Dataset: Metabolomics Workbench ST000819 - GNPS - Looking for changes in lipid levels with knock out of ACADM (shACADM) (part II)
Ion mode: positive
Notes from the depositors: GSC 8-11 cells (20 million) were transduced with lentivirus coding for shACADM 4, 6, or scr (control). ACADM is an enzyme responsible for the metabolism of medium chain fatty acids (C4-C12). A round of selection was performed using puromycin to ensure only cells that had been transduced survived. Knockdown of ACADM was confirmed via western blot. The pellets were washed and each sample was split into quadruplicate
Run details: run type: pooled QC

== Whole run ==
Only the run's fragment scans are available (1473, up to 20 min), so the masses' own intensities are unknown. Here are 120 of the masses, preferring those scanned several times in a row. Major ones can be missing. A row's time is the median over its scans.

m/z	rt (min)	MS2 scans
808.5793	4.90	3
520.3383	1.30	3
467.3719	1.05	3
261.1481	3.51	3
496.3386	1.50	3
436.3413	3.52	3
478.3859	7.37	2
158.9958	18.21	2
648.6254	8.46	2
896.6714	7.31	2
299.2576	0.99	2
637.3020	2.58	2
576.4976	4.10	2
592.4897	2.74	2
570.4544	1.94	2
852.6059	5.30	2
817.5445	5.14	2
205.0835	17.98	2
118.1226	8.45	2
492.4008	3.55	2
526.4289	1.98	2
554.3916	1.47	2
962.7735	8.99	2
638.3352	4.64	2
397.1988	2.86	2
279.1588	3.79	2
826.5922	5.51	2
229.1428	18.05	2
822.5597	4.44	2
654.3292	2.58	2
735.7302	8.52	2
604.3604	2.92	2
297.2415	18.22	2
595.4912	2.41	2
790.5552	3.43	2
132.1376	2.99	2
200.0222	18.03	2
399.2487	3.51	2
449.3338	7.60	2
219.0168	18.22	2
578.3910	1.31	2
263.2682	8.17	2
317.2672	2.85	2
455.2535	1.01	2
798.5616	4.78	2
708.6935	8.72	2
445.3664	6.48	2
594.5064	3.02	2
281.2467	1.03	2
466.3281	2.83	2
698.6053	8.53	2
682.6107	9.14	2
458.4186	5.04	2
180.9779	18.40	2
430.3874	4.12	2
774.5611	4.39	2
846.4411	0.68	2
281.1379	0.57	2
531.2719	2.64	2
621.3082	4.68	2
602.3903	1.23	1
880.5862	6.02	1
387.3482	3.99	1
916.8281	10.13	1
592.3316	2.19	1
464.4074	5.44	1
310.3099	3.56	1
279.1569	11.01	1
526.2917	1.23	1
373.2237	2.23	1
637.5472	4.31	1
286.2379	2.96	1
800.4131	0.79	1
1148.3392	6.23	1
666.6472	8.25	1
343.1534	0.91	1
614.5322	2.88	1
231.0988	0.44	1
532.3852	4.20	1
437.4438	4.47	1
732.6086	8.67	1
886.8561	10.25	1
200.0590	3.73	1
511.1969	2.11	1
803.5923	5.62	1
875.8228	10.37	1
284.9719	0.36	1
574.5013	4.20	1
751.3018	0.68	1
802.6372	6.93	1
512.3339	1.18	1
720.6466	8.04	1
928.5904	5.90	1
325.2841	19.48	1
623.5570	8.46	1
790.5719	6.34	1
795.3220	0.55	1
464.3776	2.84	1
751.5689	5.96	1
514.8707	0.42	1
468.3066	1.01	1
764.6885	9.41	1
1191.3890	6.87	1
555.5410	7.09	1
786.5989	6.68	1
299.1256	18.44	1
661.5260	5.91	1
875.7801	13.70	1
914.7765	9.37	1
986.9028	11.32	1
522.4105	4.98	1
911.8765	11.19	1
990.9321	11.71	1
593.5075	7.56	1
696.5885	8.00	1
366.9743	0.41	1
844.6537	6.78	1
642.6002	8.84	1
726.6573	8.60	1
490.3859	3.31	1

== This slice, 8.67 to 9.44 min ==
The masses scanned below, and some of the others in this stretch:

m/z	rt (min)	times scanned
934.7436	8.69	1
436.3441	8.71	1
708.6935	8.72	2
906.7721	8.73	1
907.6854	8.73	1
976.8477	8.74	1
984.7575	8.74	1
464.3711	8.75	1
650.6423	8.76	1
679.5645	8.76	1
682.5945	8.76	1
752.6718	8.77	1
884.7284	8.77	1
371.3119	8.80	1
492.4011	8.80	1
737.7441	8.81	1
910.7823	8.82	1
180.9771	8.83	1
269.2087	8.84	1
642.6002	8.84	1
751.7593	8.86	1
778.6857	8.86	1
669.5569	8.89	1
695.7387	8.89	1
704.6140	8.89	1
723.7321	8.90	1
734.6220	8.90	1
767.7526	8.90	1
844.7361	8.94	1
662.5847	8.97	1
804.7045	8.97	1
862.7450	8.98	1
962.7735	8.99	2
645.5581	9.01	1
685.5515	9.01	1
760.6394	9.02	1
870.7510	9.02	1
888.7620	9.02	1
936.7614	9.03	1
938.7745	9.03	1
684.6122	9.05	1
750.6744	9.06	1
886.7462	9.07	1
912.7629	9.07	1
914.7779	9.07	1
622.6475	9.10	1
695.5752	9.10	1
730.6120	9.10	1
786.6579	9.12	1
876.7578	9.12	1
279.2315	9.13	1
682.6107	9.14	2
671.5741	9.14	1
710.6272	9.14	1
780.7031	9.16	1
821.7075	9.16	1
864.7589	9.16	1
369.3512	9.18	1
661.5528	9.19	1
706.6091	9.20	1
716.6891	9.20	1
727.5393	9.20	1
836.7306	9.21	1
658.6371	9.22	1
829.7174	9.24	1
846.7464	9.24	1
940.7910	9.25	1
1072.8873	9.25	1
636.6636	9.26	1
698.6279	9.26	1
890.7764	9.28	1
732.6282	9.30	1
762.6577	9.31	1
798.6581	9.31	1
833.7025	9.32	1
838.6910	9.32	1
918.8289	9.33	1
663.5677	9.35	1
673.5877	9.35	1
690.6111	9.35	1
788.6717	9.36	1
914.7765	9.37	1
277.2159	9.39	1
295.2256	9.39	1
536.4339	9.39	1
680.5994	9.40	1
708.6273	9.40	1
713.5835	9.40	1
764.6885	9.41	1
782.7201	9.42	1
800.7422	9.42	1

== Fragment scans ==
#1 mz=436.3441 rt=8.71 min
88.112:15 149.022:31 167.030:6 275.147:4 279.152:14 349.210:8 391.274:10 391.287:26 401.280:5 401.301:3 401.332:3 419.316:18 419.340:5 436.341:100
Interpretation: Mass differences fit C2H7N to 391.287. Fragments with one fitting formula: 88.112 C5H14N+.

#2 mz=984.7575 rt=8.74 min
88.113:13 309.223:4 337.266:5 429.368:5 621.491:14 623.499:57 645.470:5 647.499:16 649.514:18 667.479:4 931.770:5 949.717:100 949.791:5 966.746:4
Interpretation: Tentative composition C63H102NO7+.

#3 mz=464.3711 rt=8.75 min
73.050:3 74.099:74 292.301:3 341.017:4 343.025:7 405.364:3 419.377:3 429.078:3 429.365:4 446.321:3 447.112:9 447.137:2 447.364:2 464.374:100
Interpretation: Tentative composition C28H50NO4+. A better scan would help confirm this.

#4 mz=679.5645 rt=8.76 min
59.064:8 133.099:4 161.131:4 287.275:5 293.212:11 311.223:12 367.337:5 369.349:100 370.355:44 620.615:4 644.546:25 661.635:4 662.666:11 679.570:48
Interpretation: Tentative composition C45H75O4+. A better scan would help confirm this.

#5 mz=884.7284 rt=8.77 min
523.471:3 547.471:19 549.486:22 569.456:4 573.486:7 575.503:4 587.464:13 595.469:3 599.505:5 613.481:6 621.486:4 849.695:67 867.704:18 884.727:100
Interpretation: Mass differences fit NH3 to 867.704, H2O + NH3 to 849.695.

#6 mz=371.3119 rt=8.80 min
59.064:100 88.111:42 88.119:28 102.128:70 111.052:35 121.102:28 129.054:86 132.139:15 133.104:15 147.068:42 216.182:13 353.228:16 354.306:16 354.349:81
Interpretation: Fragments with one fitting formula: 132.139 C7H18NO+, 121.102 C9H13+, 102.128 C6H16N+.

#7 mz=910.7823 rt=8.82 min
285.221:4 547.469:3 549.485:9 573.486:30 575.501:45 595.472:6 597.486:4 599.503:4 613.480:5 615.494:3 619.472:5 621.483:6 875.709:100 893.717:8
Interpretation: Ion formula C58H104NO6+; adduct and structure open.

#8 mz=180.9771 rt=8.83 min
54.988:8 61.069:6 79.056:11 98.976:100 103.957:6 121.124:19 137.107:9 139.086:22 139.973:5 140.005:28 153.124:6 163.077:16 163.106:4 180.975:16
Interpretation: Reads as inorganic or metal-containing ion. (p = 0.80)

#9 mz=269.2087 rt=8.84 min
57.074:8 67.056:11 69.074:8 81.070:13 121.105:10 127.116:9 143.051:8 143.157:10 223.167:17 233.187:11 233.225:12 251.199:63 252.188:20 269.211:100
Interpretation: Tentative composition C16H29O3+.

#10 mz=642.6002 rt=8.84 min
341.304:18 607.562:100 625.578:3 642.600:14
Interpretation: Tentative composition C39H80NO5+.
Peak assignments:
m/z 341.304 C21H41O3+
m/z 607.562 C39H75O4+ (loss of H2O + NH3)
m/z 642.600 C39H80NO5+ precursor

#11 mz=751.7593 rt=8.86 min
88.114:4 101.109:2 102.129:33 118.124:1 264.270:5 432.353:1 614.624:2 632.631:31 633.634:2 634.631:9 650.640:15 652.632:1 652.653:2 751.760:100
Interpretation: Candidate ion formulas, none certain: C48H99N2O3+, score 0.22. Fragments with one fitting formula: 102.129 C6H16N+.

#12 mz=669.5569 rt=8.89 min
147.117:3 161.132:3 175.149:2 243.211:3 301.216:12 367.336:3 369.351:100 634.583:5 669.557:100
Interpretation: Tentatively CC(C=CC1=C(C)CCCC1(C)C)=CC=CC(C)=CC(=O)OC1CCC2(C)C(=CCC3C2CCC2(C)C(C(C)CCCC(C)C)CCC32)C1 or a related isomer (C47H72O2, [M+H]+). (p = 0.51).
Possible structures for C47H72O2 [M+H]+ (probability):
CC(C=CC1=C(C)CCCC1(C)C)=CC=CC(C)=CC(=O)OC1CCC2(C)C(=CCC3C2CCC2(C)C(C(C)CCCC(C)C)CCC32)C1, p=0.26
CC(C=CC1=C(C)CCCC1(C)C)=CC=CC(C)=CC(=O)OC1CCC2(C)C(=CCC3C4CC(C(C)CCCC(C)C)CC4(C)CCC32)C1, p=0.11
not listed, p=0.63
Peak assignments:
m/z 301.216 C20H29O2+
m/z 369.351 C27H45+
m/z 669.557 C47H73O2+ precursor

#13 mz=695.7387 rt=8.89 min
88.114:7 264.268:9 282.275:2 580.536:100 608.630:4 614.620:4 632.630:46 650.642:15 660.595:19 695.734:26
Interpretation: Reads as inorganic or metal-containing ion. (p = 0.80)

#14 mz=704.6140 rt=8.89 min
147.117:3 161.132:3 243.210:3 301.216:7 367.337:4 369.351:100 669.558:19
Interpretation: Candidate ion formulas, none certain: C44H82NO5+, score 0.65. If right, neutral C44H78O5, [M+NH4]+. Under C44H82NO5+: assigned product ions: 369.351 C27H45+, 301.216 C20H29O2+.

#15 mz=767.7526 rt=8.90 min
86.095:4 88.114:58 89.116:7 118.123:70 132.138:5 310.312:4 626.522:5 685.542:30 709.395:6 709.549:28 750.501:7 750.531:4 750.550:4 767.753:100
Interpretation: Fragments with one fitting formula: 132.138 C7H18NO+, 118.123 C6H16NO+, 86.095 C5H12N+.

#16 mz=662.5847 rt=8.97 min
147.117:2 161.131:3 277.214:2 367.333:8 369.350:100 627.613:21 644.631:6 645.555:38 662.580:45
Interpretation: [M+NH4]+ of CE 18:4, C45H72O2 (rule-based lipid annotation). The chain is known only by its carbons and double bonds.
Peak assignments:
m/z 367.333 C27H43+
m/z 369.350 C27H45+
m/z 662.580 C45H76NO2+ precursor

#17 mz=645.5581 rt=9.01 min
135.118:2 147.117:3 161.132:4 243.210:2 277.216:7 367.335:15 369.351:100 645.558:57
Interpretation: Comes out with scan 16, and together they fit one molecule, C45H72O2, as [M+NH4]+ there and [M+H]+ here. A weak lead: CE 18:4, C45H72O2, [M+H]+. (p = 0.60).
Peak assignments:
m/z 277.216 C18H29O2+
m/z 367.335 C27H43+
m/z 369.351 C27H45+
m/z 645.558 C45H73O2+ precursor

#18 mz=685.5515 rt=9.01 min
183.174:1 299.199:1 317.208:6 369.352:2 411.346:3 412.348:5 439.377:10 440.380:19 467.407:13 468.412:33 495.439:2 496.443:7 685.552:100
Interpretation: Ion formula C45H74NaO3+; adduct and structure open. This ion alone may not settle the call.

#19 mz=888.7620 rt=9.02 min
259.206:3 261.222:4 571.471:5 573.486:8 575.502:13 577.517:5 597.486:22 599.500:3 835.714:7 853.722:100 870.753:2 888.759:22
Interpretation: Ion formula C55H102NO7+; adduct and structure open.

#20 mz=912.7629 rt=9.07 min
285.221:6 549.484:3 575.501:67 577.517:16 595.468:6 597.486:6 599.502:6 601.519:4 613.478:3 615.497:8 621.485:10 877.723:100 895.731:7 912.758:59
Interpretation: Tentative composition C57H102NO7+.
Peak assignments:
m/z 285.221 C20H29O+
m/z 575.501 C37H67O4+
m/z 577.517 C37H69O4+
m/z 597.486 C39H65O4+
m/z 599.502 C39H67O4+
m/z 615.497 C39H67O5+
m/z 877.723 C57H97O6+ (loss of H2O + NH3)
m/z 912.758 C57H102NO7+ precursor

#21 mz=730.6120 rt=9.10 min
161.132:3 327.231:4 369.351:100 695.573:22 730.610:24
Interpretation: Probably CE 22:6;O, C49H76O3, as [M+NH4]+. (p = 0.85).
Peak assignments:
m/z 327.231 C22H31O2+
m/z 369.351 C27H45+
m/z 695.573 C49H75O2+ (loss of H2O + NH3)
m/z 730.610 C49H80NO3+ precursor

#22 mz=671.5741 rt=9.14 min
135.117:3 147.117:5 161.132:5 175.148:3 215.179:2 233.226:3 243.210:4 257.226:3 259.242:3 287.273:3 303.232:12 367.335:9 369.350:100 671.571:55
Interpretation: Probably CE 20:5, C47H74O2, as [M+H]+. (p = 0.75).
Peak assignments:
m/z 147.117 C11H15+
m/z 161.132 C12H17+
m/z 243.210 C18H27+
m/z 303.232 C20H31O2+
m/z 367.335 C27H43+
m/z 369.350 C27H45+
m/z 671.571 C47H75O2+ precursor

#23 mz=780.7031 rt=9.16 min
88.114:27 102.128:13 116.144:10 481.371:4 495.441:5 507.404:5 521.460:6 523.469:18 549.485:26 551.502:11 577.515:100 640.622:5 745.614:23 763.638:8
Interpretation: Ion formula C48H94NO6+; adduct and structure open.

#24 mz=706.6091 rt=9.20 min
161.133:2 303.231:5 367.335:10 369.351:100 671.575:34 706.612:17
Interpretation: Lipid CE 20:4;O (C47H76O3, [M+NH4]+); chains and positions are not fixed. (p = 0.99).
Peak assignments:
m/z 303.231 C20H31O2+
m/z 367.335 C27H43+
m/z 369.351 C27H45+
m/z 671.575 C47H75O2+ (loss of H2O + NH3)
m/z 706.612 C47H80NO3+ precursor

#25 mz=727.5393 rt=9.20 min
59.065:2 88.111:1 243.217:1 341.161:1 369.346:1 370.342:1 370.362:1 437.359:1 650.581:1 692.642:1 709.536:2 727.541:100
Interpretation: Elutes with scan 24, and the two masses fit one molecule, C47H76O3, as [M+NH4]+ there and [M+K]+ here. That would make the ion C47H76KO3+.

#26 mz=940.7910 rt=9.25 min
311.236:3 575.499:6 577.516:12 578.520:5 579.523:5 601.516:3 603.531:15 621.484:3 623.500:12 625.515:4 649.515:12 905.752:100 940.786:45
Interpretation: Tentative composition C59H106NO7+.

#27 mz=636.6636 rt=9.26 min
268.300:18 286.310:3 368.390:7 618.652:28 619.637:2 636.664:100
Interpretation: Tentatively N-[(2S,3R)-3-hydroxyoctadecan-2-yl]tetracosanamide, CCCCCCCCCCCCCCCCCCCCCCCC(=O)NC(C)C(O)CCCCCCCCCCCCCCC or a related isomer (C42H85NO2, [M+H]+). (p = 0.53).
Peak assignments:
m/z 268.300 C18H38N+
m/z 286.310 C18H40NO+
m/z 368.390 C24H50NO+
m/z 618.652 C42H84NO+ (loss of H2O)
m/z 619.637 C42H83O2+ (loss of NH3)
m/z 636.664 C42H86NO2+ precursor

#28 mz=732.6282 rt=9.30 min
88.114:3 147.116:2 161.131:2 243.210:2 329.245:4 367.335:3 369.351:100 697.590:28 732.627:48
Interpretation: A weak lead: CE 22:5;O, C49H78O3, [M+NH4]+. (p = 0.69).
Peak assignments:
m/z 329.245 C22H33O2+
m/z 369.351 C27H45+
m/z 697.590 C49H77O2+ (loss of H2O + NH3)
m/z 732.627 C49H82NO3+ precursor

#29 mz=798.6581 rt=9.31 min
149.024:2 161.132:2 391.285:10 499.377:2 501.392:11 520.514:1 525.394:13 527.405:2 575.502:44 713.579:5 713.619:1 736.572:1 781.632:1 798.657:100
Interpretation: Tentative composition C50H88NO6+.
Peak assignments:
m/z 161.132 C12H17+
m/z 391.285 C24H39O4+
m/z 499.377 C32H51O4+
m/z 501.392 C32H53O4+
m/z 525.394 C34H53O4+
m/z 575.502 C37H67O4+
m/z 798.657 C50H88NO6+ precursor

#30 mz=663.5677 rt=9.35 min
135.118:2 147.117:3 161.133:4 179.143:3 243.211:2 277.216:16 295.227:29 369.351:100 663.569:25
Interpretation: Ion C45H75O3+, likely [M+H]+ of C45H74O3; structure open. (p = 1.00). Likely class: Steroids and steroid derivatives.
Possible structures for C45H74O3 [M+H]+ (probability):
CCCCCc1oc(CCCCCCC(=O)OC2CCC3(C)C(=CCC4C3CCC3(C)C(C(C)CCCC(C)C)CCC43)C2)c(C)c1C, p=0.14
not listed, p=0.86
Peak assignments:
m/z 277.216 C18H29O2+
m/z 295.227 C18H31O3+
m/z 369.351 C27H45+
m/z 663.569 C45H75O3+ precursor

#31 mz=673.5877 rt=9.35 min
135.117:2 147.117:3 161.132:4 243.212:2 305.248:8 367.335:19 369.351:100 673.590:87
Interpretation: Tentative composition C47H77O2+. This ion alone may not settle the call. (p = 0.79).
Peak assignments:
m/z 305.248 C20H33O2+
m/z 367.335 C27H43+
m/z 369.351 C27H45+
m/z 673.590 C47H77O2+ precursor

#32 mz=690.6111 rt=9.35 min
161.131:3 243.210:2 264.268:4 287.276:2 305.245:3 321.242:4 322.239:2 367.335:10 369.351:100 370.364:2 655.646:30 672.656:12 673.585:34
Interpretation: Fragments are those of a cholesteryl ester. Mass fits CE 20:4, C47H76O2, as [M+NH4]+. The chain is known only by its carbons and double bonds.
Peak assignments:
m/z 367.335 C27H43+
m/z 369.351 C27H45+

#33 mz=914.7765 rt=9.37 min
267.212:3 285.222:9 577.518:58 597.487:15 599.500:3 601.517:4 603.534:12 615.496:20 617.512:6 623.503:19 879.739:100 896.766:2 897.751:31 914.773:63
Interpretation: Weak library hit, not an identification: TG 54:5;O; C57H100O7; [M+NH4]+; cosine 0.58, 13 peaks. Mass differences fit NH3 to 897.751.

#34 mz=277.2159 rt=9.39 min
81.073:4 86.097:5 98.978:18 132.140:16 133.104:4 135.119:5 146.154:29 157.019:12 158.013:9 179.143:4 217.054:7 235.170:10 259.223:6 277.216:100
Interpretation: Mass differences fit C3H6 to 235.170. Fragments with one fitting formula: 86.097 C5H12N+.

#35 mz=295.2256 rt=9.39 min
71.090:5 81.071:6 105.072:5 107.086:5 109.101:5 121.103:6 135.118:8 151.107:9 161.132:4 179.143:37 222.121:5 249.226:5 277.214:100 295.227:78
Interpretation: Ion formula C18H31O3+; adduct and structure open. A better scan would help confirm this.

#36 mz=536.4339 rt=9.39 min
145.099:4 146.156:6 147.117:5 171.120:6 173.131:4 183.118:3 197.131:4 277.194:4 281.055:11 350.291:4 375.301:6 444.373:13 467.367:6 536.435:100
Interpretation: Fragments with one fitting formula: 147.117 C11H15+.

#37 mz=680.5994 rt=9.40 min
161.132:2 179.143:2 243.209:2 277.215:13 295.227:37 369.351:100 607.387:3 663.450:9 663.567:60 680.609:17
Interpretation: Appears at about the same time as scan 30, and together they fit one molecule, C45H74O3, as [M+H]+ there and [M+NH4]+ here. So this ion is probably C45H78NO3+.
Possible structures for C45H74O3 [M+NH4]+ (probability):
CCCCCc1oc(CCCCCCC(=O)OC2CCC3(C)C(=CCC4C3CCC3(C)C(C(C)CCCC(C)C)CCC43)C2)c(C)c1C, p=0.14
CCCc1oc(CCCCCCCCC(=O)OC2CCC3(C)C(=CCC4C3CCC3(C)C(C(C)CCCC(C)C)CCC43)C2)c(C)c1C, p=0.10
not listed, p=0.76
Peak assignments:
m/z 277.215 C18H29O2+
m/z 295.227 C18H31O3+
m/z 369.351 C27H45+
m/z 663.567 C45H75O3+ (loss of NH3)

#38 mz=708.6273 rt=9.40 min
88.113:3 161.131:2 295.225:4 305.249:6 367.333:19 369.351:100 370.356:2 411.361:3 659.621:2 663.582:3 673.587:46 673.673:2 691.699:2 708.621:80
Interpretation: Candidate ion formulas, none certain: C47H82NO3+, score 0.60. Under C47H82NO3+: peaks explained: 673.587 C47H77O2+, 369.351 C27H45+, 367.333 C27H43+, 305.249 C20H33O2+.

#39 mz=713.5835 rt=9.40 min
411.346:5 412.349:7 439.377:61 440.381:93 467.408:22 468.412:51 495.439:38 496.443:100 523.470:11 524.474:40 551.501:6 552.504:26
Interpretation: Ion formula C47H78NaO3+; adduct and structure open. This ion alone may not settle the call. Some main peaks are unassigned, so the spectrum may be mixed.

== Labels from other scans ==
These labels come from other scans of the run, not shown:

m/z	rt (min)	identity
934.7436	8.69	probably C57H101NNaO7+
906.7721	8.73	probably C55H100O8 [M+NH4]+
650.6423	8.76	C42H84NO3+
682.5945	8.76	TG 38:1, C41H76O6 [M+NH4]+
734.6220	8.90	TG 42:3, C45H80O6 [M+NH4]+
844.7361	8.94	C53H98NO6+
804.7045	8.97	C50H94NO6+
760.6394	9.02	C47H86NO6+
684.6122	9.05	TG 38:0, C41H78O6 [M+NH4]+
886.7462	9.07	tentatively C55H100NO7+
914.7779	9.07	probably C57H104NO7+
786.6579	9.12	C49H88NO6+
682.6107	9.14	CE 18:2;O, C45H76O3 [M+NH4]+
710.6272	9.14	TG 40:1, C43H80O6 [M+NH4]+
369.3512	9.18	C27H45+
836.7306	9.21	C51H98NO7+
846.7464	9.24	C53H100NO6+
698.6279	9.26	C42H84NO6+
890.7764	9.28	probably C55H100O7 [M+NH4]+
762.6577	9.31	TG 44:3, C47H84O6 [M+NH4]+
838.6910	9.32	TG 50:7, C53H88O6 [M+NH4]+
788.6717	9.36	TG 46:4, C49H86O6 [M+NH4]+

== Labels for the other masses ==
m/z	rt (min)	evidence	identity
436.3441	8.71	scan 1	no label
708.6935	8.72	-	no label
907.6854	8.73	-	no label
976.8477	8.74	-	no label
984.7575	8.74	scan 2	tentatively C63H102NO7+
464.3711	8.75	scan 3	tentatively C28H50NO4+
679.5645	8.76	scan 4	tentatively C45H75O4+
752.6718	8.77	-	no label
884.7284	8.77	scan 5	no label
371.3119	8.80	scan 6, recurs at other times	no label (perhaps background, or a peak's tail)
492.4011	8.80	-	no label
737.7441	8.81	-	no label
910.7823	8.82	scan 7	probably C58H104NO6+
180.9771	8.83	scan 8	probably an inorganic or metal-containing ion
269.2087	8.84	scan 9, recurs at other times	tentatively C16H29O3+ (perhaps background, or a peak's tail)
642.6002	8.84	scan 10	tentatively C39H80NO5+
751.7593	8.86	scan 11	no label
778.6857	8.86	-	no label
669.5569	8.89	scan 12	tentatively CC(C=CC1=C(C)CCCC1(C)C)=CC=CC(C)=CC(=O)OC1CCC2(C)C(=CCC3C2CCC2(C)C(C(C)CCCC(C)C)CCC32)C1 or an isomer, C47H72O2 [M+H]+
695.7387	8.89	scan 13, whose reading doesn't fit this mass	no label
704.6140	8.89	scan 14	no label
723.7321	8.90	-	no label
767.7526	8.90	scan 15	no label
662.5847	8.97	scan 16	CE 18:4, C45H72O2 [M+NH4]+
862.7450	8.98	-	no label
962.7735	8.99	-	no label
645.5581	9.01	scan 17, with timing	probably [M+H]+ of the molecule that gives 662.5847 (CE 18:4)
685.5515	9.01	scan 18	probably C45H74NaO3+
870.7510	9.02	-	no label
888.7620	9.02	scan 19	probably C55H102NO7+
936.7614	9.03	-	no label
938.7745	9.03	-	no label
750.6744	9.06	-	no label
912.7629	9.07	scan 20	tentatively C57H102NO7+
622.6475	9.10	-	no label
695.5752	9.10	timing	probably [M+H-H2O]+ of the molecule that gives 730.6120 (likely CE 22:6;O)
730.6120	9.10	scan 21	likely CE 22:6;O, C49H76O3 [M+NH4]+
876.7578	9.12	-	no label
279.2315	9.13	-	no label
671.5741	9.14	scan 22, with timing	likely CE 20:5, C47H74O2 [M+H]+, though it may just be [M+H-H2O]+ of the molecule that gives 706.6091 (CE 20:4;O)
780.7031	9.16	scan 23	probably C48H94NO6+
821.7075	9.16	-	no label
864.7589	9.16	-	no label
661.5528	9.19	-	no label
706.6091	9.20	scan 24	CE 20:4;O, C47H76O3 [M+NH4]+
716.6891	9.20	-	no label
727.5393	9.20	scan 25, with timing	probably [M+K]+ of the molecule that gives 706.6091 (CE 20:4;O)
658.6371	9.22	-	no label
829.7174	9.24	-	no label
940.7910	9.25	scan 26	tentatively C59H106NO7+
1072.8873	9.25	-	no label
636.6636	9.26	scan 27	tentatively N-[(2S,3R)-3-hydroxyoctadecan-2-yl]tetracosanamide or an isomer, C42H85NO2 [M+H]+
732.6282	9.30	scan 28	tentatively CE 22:5;O, C49H78O3 [M+NH4]+
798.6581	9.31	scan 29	tentatively C50H88NO6+
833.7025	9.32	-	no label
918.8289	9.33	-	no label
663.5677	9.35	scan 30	probably C45H74O3 [M+H]+
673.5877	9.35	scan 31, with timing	probably [M+H]+ of the molecule that gives 690.6111 (CE 20:4)
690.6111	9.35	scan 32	CE 20:4, C47H76O2 [M+NH4]+
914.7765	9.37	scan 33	no label
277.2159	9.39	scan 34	no label
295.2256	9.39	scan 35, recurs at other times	probably C18H31O3+ (perhaps background, or a peak's tail)
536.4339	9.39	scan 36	no label
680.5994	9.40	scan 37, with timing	probably [M+NH4]+ of the molecule that gives 663.5677 (C45H74O3)
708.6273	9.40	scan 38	no label
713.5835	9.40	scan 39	probably C47H78NaO3+ (the spectrum may be mixed)
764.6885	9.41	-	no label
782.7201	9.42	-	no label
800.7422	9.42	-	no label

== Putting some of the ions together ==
- At 8.97 min, 2 masses probably come from one molecule, CE 18:4 (C45H72O2): 662.5847 [M+NH4]+ and 645.5581 [M+H]+.
- At 9.10 min, 2 masses probably come from one molecule, likely CE 22:6;O (C49H76O3): 730.6120 [M+NH4]+ and 695.5752 [M+H-H2O]+.
- At 9.20 min, 2 masses probably come from one molecule, CE 20:4;O (C47H76O3): 706.6091 [M+NH4]+ and 727.5393 [M+K]+.
- At 9.35 min, 2 masses probably come from one molecule, C45H74O3: 663.5677 [M+H]+ and 680.5994 [M+NH4]+.
- At 9.35 min, 2 masses probably come from one molecule, CE 20:4 (C47H76O2): 690.6111 [M+NH4]+ and 673.5877 [M+H]+.